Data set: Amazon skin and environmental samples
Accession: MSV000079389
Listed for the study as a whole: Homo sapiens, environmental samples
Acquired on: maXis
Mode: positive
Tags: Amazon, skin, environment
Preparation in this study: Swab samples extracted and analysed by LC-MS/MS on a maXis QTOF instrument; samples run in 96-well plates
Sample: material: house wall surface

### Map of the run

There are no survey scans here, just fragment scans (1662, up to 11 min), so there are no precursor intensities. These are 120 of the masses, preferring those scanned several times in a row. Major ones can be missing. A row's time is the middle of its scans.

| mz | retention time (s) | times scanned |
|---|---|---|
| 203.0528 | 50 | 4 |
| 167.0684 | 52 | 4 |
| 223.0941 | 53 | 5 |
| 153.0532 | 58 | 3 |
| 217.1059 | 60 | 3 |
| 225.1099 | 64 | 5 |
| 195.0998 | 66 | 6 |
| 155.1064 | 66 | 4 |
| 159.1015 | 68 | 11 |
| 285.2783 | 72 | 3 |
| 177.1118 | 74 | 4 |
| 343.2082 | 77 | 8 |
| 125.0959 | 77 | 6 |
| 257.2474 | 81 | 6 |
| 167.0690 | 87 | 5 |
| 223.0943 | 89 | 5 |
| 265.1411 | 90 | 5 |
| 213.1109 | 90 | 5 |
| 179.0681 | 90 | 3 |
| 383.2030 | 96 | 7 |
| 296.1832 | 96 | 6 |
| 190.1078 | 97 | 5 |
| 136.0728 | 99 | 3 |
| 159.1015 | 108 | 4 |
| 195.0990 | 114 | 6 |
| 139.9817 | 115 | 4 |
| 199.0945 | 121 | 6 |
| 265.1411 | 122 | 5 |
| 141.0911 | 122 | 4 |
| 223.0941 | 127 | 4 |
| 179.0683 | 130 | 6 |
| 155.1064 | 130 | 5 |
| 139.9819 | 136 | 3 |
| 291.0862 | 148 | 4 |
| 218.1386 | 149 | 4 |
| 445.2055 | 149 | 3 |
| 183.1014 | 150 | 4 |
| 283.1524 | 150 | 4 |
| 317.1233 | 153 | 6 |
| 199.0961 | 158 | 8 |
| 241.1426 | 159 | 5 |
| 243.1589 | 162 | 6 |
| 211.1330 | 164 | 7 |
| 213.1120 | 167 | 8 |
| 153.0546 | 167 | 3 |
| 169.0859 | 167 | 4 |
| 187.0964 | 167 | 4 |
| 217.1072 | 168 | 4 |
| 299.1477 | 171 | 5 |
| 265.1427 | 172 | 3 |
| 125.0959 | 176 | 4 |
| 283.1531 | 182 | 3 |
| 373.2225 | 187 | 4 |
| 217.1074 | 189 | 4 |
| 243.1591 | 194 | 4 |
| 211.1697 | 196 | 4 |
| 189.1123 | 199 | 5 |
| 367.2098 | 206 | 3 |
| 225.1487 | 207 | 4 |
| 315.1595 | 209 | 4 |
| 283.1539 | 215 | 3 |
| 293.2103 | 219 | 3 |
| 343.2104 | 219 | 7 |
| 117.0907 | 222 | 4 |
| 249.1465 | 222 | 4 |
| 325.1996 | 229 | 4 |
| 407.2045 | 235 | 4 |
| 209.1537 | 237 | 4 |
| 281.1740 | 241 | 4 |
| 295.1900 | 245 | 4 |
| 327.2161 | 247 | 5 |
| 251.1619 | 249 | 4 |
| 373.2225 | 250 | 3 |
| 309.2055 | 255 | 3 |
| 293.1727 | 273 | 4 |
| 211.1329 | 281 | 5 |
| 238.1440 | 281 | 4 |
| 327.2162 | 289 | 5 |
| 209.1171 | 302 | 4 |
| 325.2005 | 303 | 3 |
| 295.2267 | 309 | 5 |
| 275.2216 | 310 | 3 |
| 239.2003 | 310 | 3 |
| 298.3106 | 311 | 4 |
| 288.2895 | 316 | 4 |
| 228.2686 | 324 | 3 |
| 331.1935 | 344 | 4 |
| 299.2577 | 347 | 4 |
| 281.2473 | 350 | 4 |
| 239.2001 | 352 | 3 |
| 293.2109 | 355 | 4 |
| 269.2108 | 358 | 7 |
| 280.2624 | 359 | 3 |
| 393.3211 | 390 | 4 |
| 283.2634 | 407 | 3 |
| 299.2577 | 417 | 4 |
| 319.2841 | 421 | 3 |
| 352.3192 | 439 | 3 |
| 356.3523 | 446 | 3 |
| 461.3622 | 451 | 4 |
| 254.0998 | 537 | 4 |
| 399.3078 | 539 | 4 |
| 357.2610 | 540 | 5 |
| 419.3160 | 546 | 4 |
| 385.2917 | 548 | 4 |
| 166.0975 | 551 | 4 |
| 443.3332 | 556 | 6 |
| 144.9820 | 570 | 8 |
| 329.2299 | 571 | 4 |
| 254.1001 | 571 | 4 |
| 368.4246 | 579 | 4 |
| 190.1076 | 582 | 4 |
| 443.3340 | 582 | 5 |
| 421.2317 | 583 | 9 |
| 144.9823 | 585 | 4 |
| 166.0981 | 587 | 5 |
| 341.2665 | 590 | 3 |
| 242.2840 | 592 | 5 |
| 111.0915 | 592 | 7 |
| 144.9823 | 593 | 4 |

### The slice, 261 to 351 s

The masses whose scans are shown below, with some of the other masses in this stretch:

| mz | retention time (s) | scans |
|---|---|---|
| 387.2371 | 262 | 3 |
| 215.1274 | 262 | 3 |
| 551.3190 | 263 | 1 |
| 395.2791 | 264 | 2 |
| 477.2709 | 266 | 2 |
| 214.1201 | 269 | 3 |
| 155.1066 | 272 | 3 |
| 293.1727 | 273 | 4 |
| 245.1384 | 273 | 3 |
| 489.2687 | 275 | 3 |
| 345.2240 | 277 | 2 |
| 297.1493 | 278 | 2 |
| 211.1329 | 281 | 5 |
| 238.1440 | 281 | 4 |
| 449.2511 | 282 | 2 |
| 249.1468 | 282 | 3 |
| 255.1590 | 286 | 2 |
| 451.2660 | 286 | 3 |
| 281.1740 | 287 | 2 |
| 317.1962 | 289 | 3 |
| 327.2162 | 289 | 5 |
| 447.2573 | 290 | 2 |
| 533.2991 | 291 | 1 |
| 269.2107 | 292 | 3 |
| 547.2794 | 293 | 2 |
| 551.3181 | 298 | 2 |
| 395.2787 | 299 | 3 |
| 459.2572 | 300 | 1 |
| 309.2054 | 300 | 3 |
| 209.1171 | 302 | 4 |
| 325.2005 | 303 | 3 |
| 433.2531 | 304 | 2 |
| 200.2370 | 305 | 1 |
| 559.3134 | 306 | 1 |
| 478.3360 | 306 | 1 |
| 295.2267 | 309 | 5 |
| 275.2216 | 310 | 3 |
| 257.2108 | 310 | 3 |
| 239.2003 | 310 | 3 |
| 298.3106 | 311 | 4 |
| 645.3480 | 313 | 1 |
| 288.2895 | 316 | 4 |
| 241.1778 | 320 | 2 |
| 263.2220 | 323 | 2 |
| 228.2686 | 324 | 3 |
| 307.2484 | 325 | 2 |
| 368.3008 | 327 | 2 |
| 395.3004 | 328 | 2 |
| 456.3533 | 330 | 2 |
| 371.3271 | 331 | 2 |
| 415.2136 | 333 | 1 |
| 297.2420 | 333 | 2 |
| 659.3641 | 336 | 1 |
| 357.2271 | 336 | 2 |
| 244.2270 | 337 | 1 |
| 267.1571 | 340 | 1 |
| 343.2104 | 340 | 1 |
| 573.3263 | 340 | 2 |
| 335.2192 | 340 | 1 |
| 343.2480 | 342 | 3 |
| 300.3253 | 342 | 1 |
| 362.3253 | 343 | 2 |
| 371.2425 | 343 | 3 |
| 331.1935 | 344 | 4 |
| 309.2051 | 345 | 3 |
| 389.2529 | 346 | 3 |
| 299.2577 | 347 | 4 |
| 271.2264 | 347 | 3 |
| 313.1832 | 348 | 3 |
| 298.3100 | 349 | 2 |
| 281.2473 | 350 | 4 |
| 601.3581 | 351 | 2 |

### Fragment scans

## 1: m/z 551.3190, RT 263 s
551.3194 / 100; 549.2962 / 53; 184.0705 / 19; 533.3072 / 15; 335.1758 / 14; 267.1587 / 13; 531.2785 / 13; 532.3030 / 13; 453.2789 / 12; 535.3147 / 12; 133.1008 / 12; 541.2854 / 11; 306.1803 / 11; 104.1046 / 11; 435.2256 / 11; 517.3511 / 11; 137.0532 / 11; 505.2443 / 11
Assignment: Precursor loses H2O to 533.3072. By mass alone: 133.1008 C10H13+.

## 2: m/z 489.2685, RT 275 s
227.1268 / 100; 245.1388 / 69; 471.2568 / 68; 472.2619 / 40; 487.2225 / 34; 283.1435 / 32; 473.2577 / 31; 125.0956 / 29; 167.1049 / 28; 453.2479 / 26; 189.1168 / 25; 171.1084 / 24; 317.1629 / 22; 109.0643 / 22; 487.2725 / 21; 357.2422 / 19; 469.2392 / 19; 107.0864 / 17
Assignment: Best ion formula, uncertain: C24H41O10+. This scan alone may not settle the call. Some main peaks are unassigned, so the spectrum may be mixed.

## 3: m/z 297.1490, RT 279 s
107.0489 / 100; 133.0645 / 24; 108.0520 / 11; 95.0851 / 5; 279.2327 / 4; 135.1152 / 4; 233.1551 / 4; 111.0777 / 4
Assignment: The ion is C19H21O3+. This scan alone may not settle the call.
Assigned peaks: 133.0645 = C9H9O+; 107.0489 = C7H7O+; 95.0851 = C7H11+

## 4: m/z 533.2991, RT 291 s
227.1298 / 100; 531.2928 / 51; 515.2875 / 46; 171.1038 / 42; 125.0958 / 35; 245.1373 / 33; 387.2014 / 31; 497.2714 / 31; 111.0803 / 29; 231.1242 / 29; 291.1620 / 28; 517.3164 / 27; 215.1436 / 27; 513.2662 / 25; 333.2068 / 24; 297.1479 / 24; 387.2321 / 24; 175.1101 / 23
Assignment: Precursor loses H2O to 515.2875.

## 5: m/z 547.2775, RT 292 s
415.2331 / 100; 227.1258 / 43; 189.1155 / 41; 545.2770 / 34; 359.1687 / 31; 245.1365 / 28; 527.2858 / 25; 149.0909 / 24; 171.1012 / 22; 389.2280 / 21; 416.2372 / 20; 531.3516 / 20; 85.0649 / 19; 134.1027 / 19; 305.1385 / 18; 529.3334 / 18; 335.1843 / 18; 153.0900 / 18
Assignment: Precursor loses C5H8O4 to 415.2331.

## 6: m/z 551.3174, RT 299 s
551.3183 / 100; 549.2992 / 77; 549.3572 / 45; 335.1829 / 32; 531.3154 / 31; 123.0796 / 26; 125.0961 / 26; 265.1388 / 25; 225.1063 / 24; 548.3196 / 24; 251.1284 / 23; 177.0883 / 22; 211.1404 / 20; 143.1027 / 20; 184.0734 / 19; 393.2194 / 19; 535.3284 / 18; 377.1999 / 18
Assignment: No annotation.

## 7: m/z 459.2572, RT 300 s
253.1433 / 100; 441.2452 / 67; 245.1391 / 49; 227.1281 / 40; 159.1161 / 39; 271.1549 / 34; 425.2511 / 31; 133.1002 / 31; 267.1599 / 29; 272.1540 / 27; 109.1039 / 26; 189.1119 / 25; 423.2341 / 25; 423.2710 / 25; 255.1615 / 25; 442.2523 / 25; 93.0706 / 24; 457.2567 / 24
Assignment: Precursor loses H2O to 441.2452, 2 H2O to 423.2341. By mass alone: 159.1161 C12H15+, 93.0706 C7H9+.

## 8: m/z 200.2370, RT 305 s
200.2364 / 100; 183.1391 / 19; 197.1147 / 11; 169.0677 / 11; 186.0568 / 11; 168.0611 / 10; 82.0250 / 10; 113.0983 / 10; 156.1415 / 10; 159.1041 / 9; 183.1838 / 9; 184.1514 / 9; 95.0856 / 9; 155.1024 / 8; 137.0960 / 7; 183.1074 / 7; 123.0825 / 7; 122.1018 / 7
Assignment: Best ion formula, uncertain: C13H30N+. This scan alone may not settle the call.

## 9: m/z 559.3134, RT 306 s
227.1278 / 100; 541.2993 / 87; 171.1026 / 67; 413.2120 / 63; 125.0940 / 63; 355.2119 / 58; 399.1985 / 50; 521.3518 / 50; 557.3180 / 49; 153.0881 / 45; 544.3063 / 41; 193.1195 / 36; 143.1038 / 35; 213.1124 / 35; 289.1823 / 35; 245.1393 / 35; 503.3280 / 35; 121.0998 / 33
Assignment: Tentative formulas, best first: C29H43N4O7+, score 0.14.

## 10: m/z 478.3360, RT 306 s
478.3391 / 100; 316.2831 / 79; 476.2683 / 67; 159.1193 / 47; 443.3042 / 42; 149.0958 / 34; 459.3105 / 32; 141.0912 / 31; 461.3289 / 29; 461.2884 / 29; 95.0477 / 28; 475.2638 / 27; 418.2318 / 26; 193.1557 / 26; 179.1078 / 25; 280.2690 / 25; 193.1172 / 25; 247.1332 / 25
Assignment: Precursor loses C6H10O5 to 316.2831.

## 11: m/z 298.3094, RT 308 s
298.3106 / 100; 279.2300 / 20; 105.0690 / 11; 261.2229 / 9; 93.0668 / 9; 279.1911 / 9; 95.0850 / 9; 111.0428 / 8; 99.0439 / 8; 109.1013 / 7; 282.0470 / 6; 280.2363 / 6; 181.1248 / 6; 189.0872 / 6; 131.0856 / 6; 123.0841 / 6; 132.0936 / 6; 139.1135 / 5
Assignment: Best ion formula, uncertain: C19H40NO+. This scan alone may not settle the call.

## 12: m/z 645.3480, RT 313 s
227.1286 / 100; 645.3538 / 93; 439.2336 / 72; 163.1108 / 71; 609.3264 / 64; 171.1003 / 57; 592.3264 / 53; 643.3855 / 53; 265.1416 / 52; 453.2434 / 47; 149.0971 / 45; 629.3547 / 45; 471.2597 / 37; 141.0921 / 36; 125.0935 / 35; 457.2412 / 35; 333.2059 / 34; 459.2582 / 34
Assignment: Precursor loses 2 H2O to 609.3264. By mass alone: 149.0971 C10H13O+.

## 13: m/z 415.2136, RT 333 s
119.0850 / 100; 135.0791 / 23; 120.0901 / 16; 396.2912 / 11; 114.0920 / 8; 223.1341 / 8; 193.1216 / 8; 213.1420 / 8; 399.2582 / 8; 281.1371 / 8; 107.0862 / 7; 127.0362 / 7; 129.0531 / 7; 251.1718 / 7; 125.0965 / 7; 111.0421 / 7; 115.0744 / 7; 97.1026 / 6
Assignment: C24H31O6+; most likely C24H30O6 as [M+H]+. No structure assigned.
Assigned peaks: 281.1371 = C15H21O5+; 223.1341 = C13H19O3+; 193.1216 = C12H17O2+; 125.0965 = C8H13O+; 119.0850 = C9H11+; 115.0744 = C6H11O2+; 107.0862 = C8H11+

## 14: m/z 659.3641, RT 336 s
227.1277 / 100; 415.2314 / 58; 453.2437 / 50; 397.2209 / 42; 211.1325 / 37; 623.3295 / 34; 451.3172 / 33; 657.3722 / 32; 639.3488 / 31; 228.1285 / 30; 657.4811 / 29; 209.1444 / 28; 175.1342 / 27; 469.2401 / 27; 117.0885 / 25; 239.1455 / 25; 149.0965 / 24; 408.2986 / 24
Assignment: Best ion formula, uncertain: C33H55O13+. This scan alone may not settle the call.

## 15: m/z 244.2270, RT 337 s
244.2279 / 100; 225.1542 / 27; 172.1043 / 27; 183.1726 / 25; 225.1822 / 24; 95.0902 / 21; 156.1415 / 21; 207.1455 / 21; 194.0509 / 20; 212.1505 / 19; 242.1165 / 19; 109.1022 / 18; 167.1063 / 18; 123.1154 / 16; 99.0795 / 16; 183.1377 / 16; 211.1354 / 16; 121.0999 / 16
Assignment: Best ion formula, uncertain: C14H30NO2+. Some main peaks are unassigned, so the spectrum may be mixed.

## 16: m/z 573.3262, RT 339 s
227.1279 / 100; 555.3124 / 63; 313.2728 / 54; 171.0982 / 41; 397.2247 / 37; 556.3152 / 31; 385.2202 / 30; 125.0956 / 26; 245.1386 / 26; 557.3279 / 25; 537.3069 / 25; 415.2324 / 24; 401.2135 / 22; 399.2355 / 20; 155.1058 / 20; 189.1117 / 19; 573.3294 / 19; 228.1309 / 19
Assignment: Precursor loses H2O to 555.3124, 2 H2O to 537.3069.

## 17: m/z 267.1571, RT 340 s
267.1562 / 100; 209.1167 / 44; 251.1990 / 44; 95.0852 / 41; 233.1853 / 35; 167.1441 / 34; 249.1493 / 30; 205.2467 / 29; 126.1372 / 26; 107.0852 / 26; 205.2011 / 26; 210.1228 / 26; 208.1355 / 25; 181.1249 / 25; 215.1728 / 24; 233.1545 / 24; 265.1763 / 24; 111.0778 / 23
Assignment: Best ion formula, uncertain: C13H24NaO4+. Some main peaks are unassigned, so the spectrum may be mixed.

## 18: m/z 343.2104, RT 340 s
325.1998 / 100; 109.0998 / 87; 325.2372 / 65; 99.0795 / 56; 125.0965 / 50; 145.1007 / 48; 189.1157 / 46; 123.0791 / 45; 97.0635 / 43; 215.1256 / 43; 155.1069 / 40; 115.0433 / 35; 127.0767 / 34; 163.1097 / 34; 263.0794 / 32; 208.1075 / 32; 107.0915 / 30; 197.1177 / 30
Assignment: Best ion formula, uncertain: C18H31O6+. This scan alone may not settle the call.

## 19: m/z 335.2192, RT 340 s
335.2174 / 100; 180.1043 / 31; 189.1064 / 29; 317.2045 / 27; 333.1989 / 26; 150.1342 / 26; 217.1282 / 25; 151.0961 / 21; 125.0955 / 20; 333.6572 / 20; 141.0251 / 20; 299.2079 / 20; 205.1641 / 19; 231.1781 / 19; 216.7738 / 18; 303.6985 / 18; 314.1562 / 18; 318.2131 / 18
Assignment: Best ion formula, uncertain: C18H32NaO4+. This scan alone may not settle the call. Some main peaks are unassigned, so the spectrum may be mixed.

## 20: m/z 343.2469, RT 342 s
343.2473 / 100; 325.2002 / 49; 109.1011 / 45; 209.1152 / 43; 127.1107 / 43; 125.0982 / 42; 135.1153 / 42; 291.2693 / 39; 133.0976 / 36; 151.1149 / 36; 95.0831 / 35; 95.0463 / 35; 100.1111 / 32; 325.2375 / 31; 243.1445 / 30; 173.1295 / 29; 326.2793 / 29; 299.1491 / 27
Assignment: Best ion formula, uncertain: C19H35O5+. This scan alone may not settle the call. Some main peaks are unassigned, so the spectrum may be mixed.

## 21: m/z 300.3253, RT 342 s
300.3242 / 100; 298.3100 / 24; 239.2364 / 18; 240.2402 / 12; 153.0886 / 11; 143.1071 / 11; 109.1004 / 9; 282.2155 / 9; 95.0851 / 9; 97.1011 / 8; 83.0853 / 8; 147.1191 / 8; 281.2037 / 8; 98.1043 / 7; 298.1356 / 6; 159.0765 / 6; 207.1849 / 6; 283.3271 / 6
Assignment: By mass alone: 97.1011 C7H13+, 95.0851 C7H11+, 83.0853 C6H11+.

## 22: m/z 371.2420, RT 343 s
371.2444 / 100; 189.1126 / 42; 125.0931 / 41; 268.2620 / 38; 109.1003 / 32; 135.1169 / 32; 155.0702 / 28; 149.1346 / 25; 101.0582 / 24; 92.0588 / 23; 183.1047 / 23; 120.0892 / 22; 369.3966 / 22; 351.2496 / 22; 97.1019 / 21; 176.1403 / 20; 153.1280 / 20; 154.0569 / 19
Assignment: Best ion formula, uncertain: C20H35O6+. This scan alone may not settle the call. Some main peaks are unassigned, so the spectrum may be mixed.

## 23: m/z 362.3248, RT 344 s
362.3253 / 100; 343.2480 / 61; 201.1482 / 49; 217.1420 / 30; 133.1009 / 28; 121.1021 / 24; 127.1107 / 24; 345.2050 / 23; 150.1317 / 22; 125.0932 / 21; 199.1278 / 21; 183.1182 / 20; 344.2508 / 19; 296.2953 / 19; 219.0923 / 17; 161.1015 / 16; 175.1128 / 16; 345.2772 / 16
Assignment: Best ion formula, uncertain: C20H44NO4+. This scan alone may not settle the call. Some main peaks are unassigned, so the spectrum may be mixed.

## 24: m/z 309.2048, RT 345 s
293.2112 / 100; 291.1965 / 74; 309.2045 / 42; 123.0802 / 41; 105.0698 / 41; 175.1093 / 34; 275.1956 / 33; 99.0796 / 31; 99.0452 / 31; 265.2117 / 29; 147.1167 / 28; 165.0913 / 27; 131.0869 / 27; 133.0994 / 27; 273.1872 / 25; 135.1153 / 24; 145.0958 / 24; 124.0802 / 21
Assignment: The ion is C18H29O4+. This scan alone may not settle the call.

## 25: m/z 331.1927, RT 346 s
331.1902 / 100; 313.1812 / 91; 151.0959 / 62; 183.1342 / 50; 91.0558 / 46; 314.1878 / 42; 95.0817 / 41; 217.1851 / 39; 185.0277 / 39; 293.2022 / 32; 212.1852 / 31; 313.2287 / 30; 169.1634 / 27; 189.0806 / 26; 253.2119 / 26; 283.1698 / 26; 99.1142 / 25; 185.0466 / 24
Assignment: Best ion formula, uncertain: C20H27O4+. This scan alone may not settle the call. Some main peaks are unassigned, so the spectrum may be mixed.

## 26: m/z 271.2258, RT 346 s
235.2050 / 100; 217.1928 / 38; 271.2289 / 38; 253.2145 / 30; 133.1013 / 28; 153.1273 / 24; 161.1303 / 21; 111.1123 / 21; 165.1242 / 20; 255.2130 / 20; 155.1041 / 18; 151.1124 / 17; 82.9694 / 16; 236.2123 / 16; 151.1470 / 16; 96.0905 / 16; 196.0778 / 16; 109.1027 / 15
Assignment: The ion is C16H31O3+. This scan alone may not settle the call. Some main peaks are unassigned, so the spectrum may be mixed.

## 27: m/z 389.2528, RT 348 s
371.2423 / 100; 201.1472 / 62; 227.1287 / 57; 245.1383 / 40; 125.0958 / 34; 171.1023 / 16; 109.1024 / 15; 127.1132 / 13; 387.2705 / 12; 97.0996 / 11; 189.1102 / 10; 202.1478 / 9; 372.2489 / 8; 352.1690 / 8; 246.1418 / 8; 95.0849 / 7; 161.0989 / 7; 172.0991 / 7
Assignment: Best ion formula, uncertain: C20H37O7+.
Assigned peaks: 371.2423 = C20H35O6+ loss of H2O; 245.1383 = C12H21O5+; 227.1287 = C12H19O4+; 201.1472 = C11H21O3+; 171.1023 = C9H15O3+; 125.0958 = C8H13O+; 95.0849 = C7H11+

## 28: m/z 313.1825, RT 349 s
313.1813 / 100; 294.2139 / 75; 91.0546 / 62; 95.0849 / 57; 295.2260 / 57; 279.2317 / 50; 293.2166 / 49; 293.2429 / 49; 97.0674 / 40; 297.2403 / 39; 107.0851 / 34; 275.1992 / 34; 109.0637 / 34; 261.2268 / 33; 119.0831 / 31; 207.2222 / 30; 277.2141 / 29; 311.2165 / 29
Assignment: Best ion formula, uncertain: C20H25O3+. Possibly formed in the source. Some main peaks are unassigned, so the spectrum may be mixed.

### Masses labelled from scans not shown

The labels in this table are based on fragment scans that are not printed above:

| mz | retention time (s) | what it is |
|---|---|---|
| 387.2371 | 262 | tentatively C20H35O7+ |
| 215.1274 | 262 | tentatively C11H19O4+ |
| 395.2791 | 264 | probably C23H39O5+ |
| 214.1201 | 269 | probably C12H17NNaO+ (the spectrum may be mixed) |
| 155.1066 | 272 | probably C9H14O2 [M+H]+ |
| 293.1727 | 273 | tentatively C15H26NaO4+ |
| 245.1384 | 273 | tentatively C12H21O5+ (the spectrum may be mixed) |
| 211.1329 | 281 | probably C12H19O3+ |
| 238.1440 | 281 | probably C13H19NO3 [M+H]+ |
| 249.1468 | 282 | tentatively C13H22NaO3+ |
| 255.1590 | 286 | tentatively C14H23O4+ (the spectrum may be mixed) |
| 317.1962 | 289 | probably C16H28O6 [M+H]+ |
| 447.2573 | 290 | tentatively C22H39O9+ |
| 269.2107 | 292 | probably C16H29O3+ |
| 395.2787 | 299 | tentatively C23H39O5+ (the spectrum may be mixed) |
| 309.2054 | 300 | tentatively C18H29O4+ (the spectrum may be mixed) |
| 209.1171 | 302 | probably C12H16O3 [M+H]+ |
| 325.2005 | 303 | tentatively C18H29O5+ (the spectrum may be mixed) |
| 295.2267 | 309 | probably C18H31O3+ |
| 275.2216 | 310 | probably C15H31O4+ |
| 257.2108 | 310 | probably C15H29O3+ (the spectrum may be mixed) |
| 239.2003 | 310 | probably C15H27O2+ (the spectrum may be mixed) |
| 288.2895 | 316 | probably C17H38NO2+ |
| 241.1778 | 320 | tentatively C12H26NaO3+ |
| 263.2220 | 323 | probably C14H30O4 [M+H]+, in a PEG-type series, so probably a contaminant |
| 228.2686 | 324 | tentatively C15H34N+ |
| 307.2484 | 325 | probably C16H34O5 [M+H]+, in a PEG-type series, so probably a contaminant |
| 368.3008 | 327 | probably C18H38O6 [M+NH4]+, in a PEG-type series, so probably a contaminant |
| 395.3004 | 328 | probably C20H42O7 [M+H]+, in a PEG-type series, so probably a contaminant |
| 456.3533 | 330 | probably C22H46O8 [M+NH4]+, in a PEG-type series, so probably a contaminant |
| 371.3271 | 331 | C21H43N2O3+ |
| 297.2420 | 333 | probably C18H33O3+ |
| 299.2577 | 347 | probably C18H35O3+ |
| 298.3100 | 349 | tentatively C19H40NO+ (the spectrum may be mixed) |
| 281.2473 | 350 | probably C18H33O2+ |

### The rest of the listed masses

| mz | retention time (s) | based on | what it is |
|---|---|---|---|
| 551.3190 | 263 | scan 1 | unlabelled |
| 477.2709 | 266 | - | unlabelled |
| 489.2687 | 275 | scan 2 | tentatively C24H41O10+ (the spectrum may be mixed) |
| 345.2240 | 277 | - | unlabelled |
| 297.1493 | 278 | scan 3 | probably C19H21O3+ |
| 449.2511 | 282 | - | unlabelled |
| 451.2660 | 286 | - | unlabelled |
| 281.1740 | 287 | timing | probably [M+H-2H2O]+ of the molecule that gives 317.1962 (C16H28O6) |
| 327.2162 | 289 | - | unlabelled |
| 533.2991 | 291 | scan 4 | unlabelled |
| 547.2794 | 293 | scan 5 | unlabelled |
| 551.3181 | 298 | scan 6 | unlabelled |
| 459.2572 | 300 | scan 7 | unlabelled |
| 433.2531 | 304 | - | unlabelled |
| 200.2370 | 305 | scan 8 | tentatively C13H30N+ |
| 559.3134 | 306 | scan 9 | unlabelled |
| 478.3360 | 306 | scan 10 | unlabelled |
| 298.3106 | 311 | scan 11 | tentatively C19H40NO+ |
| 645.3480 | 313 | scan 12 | unlabelled |
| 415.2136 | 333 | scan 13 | probably C24H30O6 [M+H]+ |
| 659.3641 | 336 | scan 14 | tentatively C33H55O13+ |
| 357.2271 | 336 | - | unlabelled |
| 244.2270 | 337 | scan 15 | tentatively C14H30NO2+ (the spectrum may be mixed) |
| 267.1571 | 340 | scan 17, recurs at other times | tentatively C13H24NaO4+ (the spectrum may be mixed) (perhaps background, or a peak's tail) |
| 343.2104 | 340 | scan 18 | tentatively C18H31O6+ |
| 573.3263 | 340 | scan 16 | unlabelled |
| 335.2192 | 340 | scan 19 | tentatively C18H32NaO4+ (the spectrum may be mixed) |
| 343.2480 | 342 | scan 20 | tentatively C19H35O5+ (the spectrum may be mixed) |
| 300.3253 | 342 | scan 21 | unlabelled |
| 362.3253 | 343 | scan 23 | tentatively C20H44NO4+ (the spectrum may be mixed) |
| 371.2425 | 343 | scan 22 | tentatively C20H35O6+ (the spectrum may be mixed) |
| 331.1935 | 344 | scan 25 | tentatively C20H27O4+ (the spectrum may be mixed) |
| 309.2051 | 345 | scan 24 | probably C18H29O4+ |
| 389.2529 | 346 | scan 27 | tentatively C20H37O7+ |
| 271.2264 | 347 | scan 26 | probably C16H31O3+ (the spectrum may be mixed) |
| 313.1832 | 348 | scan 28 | tentatively C20H25O3+ (the spectrum may be mixed) |
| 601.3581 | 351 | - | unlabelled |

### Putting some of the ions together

- At 289 s, 2 masses probably come from one molecule, C16H28O6: 317.1962 [M+H]+ and 281.1740 [M+H-2H2O]+.